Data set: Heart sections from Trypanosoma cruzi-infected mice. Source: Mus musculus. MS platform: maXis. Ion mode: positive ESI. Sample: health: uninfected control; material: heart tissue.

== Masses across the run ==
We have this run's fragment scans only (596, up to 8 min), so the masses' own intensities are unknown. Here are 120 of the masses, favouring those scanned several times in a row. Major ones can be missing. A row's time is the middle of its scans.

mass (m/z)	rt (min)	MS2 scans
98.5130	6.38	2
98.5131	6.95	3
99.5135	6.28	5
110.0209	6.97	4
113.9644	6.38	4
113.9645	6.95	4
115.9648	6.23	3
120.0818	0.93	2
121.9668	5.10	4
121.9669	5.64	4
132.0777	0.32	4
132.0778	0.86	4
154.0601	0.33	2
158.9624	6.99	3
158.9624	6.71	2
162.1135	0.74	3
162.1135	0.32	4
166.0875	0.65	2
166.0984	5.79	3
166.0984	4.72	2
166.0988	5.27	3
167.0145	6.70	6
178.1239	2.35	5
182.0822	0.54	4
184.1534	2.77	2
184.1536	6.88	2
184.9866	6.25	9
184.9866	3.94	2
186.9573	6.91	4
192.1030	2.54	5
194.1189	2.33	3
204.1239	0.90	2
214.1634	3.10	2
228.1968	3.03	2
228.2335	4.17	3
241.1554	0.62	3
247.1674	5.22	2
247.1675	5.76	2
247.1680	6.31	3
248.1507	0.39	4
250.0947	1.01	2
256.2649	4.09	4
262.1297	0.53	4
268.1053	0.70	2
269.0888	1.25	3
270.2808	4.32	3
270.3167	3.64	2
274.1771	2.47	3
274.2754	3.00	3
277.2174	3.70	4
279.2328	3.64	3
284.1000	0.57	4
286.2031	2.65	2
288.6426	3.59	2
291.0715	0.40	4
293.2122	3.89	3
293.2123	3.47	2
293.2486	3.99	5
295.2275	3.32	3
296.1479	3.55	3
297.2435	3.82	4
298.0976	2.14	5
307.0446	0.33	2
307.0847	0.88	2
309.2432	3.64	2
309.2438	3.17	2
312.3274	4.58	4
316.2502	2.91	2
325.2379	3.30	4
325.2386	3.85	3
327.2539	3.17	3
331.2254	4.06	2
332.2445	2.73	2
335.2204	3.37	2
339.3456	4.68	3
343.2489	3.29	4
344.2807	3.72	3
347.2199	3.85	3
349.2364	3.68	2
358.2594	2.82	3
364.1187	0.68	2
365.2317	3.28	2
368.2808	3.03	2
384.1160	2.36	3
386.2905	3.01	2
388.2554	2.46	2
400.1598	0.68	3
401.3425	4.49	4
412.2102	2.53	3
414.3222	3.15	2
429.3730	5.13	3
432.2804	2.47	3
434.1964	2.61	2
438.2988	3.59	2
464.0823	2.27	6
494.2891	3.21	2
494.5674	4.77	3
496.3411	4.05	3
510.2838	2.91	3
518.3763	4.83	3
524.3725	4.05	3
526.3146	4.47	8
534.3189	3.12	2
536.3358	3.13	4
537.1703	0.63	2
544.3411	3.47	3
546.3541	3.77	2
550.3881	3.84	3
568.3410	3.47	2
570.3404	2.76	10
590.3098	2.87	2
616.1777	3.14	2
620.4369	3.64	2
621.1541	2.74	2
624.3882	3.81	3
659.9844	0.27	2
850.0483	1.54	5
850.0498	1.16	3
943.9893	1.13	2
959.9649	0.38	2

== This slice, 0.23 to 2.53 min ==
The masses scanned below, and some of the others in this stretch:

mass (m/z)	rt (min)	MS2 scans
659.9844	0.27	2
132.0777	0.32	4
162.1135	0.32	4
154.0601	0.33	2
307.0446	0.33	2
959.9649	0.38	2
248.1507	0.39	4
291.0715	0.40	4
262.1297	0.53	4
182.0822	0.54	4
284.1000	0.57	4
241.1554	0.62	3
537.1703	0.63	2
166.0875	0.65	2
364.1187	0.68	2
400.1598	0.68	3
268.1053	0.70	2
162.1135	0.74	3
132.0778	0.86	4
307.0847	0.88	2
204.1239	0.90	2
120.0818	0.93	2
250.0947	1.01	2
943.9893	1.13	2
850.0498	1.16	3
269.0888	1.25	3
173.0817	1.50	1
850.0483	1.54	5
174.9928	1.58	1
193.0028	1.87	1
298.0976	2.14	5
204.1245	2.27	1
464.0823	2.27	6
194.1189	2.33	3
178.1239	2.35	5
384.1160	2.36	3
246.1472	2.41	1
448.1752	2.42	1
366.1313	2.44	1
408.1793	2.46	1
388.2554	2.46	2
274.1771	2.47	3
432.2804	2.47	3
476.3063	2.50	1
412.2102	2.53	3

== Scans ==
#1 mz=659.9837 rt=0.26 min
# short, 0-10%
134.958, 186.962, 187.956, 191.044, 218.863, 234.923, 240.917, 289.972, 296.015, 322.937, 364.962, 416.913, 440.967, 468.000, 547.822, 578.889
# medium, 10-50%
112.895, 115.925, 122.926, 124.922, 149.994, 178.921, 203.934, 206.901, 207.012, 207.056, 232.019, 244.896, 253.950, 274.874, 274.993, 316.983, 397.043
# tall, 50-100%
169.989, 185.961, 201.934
Reads as inorganic or metal-containing ion. This scan alone may not settle the call. Estimated probability 0.72.

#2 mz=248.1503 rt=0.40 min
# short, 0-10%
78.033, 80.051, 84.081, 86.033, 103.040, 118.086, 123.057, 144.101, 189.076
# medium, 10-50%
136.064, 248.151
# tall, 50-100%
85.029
Fragments: 103.040 C4H7O3+, 85.029 C4H5O2+, 84.081 C5H10N+. Ion formula C11H22NO5+; adduct and structure open. Estimated probability 0.98. Likely class: Fatty Acyls.

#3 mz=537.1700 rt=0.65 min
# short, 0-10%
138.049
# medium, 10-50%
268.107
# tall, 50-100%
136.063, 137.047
Ion formula C20H25N8O10+; adduct and structure open. Estimated probability 0.91. Likely class: Purine nucleosides.

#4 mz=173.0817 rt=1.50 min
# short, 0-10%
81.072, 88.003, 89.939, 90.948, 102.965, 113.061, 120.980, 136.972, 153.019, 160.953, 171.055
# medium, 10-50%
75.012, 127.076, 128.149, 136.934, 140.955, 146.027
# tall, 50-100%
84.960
Reads as inorganic or metal-containing ion. This scan alone may not settle the call. Estimated probability 0.65.

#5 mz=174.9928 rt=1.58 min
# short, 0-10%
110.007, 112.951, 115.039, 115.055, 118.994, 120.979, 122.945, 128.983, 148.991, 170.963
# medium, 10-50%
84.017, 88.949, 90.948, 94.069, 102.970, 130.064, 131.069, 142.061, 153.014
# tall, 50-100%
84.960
Reads as inorganic or metal-containing ion. This scan alone may not settle the call. Estimated probability 0.78.

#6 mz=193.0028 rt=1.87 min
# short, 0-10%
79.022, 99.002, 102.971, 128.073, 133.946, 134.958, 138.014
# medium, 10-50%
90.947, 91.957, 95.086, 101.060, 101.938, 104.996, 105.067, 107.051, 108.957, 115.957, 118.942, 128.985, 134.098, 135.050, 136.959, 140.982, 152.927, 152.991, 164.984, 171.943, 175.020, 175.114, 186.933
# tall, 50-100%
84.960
No formula scored well. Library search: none.

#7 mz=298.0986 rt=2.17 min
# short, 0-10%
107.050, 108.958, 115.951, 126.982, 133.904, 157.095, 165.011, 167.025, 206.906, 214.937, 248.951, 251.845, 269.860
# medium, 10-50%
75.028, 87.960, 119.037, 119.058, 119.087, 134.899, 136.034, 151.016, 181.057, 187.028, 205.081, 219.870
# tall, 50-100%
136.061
Assigned product ions: 119.037 C5H3N4+, 107.050 C7H7O+. Best ion formula, uncertain: C11H16N5O3S+.

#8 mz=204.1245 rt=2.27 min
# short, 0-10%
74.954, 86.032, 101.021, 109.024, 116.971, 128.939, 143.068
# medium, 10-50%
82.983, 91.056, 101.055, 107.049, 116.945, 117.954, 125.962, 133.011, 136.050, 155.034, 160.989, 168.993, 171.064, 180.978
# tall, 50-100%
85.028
Ion formula C9H18NO4+; adduct and structure open. This scan alone may not settle the call. Much of the strong signal is not assigned to this ion.

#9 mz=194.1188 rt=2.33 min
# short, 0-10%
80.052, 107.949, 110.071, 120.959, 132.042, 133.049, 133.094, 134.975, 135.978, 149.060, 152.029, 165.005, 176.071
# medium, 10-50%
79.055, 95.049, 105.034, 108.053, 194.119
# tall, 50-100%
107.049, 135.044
Ion formula C11H16NO2+; adduct and structure open. This scan alone may not settle the call. Estimated probability 0.97.
Ranked candidates:
- 13% (4-carboxyphenyl)methyl-trimethylazanium, C[N+](C)(C)Cc1ccc(C(=O)O)cc1 as [M]+
- 3% 2-phenyl-2-(trimethylazaniumyl)acetate, C[N+](C)(C)C(C(=O)[O-])c1ccccc1 as [M+H]+
- 3% C[N+](C)(C)CC(=O)c1ccc(O)cc1 as [M]+ (in silico)
- 81% none of these

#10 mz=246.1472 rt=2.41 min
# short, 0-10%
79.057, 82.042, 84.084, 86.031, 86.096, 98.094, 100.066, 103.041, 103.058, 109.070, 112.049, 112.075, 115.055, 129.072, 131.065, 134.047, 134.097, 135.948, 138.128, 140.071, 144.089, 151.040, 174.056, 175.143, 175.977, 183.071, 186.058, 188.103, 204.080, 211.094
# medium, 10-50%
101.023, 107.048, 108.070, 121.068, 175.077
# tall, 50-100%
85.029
Small ions: 86.096 C5H12N+, 85.029 C4H5O2+. No formula scored well. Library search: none.

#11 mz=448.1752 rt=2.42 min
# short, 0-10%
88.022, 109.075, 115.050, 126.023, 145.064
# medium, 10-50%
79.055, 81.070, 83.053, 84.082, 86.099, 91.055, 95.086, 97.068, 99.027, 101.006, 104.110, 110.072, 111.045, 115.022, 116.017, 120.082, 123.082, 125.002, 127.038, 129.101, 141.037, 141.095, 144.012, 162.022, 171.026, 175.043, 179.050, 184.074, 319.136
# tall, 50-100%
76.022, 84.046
Precursor loses C5H7NO3 to 319.136. Best ion formula, uncertain: C18H30N3O8S+. Estimated probability 0.89. Likely class: Carboxylic acids and derivatives. This scan alone may not settle the call.

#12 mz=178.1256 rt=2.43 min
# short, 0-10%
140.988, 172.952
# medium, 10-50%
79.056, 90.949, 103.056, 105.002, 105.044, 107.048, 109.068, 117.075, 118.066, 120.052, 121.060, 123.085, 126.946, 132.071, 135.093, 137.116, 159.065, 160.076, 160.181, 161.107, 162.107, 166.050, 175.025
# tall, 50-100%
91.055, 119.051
Small ions: 118.066 C8H8N+, 103.056 C8H7+, 91.055 C7H7+. No formula scored well. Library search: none.

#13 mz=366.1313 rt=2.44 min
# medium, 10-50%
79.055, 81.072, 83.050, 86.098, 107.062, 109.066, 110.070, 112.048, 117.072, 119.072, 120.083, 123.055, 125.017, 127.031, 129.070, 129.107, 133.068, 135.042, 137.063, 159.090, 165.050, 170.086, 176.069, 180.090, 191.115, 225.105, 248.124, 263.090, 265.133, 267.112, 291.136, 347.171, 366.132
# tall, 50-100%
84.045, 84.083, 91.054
Small ions: 120.083 C8H10N+, 117.072 C9H9+, 86.098 C5H12N+, 84.045 C4H6NO+, 79.055 C6H7+. No formula scored well. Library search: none.

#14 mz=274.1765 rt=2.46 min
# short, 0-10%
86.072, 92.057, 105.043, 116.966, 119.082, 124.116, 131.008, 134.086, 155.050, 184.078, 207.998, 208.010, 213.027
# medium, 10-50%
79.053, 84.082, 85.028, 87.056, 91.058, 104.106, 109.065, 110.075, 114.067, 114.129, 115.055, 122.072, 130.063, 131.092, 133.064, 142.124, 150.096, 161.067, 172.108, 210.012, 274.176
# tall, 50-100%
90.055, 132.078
Best ion formula, uncertain: C12H24N3O4+. Estimated probability 0.82. Likely class: Carboxylic acids and derivatives. This scan alone may not settle the call.

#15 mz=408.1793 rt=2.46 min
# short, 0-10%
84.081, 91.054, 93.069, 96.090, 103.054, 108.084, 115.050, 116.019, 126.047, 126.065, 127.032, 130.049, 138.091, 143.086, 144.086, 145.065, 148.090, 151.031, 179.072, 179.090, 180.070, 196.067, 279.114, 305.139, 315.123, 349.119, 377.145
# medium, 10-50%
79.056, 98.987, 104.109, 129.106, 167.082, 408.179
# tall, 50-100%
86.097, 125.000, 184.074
Fragments: 184.074 C5H15NO4P+, 125.000 C2H6O4P+, 104.109 C5H14NO+, 91.054 C7H7+, 86.097 C5H12N+, 79.056 C6H7+. Best ion formula, uncertain: C17H31NO8P+. Estimated probability 0.70.

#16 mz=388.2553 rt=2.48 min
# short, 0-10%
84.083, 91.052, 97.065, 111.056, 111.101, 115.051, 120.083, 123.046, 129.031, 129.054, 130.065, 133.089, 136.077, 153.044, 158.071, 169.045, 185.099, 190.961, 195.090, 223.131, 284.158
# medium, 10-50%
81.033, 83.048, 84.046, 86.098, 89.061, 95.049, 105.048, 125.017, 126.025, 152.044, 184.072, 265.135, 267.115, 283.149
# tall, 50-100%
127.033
Best ion formula, uncertain: C16H38NO9+. This scan alone may not settle the call. Much of the strong signal is not assigned to this ion.

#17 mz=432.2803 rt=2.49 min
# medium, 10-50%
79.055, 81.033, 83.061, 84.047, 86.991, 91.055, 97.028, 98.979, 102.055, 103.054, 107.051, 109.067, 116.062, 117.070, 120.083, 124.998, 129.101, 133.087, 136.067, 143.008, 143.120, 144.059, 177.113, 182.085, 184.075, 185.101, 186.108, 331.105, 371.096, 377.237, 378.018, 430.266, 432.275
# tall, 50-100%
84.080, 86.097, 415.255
Precursor loses NH3 to 415.255. Small ions: 120.083 C8H10N+, 109.067 C7H9O+, 91.055 C7H7+, 86.097 C5H12N+, 79.055 C6H7+. No formula scored well. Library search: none.

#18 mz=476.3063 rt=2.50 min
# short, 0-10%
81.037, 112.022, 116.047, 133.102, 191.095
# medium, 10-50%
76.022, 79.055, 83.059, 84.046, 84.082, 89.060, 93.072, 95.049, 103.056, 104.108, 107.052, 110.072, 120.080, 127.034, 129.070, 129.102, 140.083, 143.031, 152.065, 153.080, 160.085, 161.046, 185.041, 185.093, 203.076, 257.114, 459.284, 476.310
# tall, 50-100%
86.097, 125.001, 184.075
Precursor loses NH3 to 459.284. Small ions: 89.060 C4H9O2+, 86.097 C5H12N+, 84.082 C5H10N+, 84.046 C4H6NO+, 79.055 C6H7+. No formula scored well. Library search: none.

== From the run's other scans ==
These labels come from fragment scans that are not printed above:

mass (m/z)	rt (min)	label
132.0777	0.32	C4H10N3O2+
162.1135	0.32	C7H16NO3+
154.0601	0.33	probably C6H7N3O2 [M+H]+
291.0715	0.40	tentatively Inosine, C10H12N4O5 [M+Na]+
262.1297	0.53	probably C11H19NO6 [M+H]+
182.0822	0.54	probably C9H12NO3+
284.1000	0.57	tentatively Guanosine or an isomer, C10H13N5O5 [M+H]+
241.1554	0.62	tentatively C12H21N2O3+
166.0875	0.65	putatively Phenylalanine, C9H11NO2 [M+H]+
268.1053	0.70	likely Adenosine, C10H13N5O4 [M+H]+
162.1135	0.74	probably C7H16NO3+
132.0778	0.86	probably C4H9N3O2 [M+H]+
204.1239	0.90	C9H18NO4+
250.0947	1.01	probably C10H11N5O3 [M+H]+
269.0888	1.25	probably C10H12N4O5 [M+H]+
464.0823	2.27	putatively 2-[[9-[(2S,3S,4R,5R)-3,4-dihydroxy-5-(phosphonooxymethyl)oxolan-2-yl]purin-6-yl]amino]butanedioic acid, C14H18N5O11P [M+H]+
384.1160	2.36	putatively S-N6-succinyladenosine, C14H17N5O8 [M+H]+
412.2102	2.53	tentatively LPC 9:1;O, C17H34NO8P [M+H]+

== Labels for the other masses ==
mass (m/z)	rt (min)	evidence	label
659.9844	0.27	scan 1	probably an inorganic or metal-containing ion
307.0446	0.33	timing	probably [M+K]+ of the molecule that gives 291.0715 (tentatively Inosine)
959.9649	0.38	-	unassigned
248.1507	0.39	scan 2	C11H22NO5+
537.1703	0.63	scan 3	C20H25N8O10+
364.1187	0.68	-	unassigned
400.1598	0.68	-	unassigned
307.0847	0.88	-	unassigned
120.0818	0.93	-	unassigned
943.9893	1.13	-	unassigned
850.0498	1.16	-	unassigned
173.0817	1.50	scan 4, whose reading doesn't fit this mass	unassigned
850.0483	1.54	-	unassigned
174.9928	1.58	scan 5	probably an inorganic or metal-containing ion
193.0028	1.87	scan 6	unassigned
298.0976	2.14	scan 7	tentatively C11H16N5O3S+
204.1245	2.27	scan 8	probably C9H18NO4+ (the spectrum may be mixed)
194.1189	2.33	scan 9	probably C11H16NO2+
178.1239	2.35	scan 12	unassigned
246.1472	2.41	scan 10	unassigned
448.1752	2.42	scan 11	tentatively C18H30N3O8S+
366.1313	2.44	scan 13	unassigned
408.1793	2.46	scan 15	tentatively C17H31NO8P+
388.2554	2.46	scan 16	tentatively C16H38NO9+ (the spectrum may be mixed)
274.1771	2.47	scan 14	tentatively C12H24N3O4+
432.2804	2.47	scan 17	unassigned
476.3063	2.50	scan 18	unassigned

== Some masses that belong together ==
- At 0.40 min, 2 masses probably come from one molecule, tentatively Inosine (C10H12N4O5): 291.0715 [M+Na]+ and 307.0446 [M+K]+.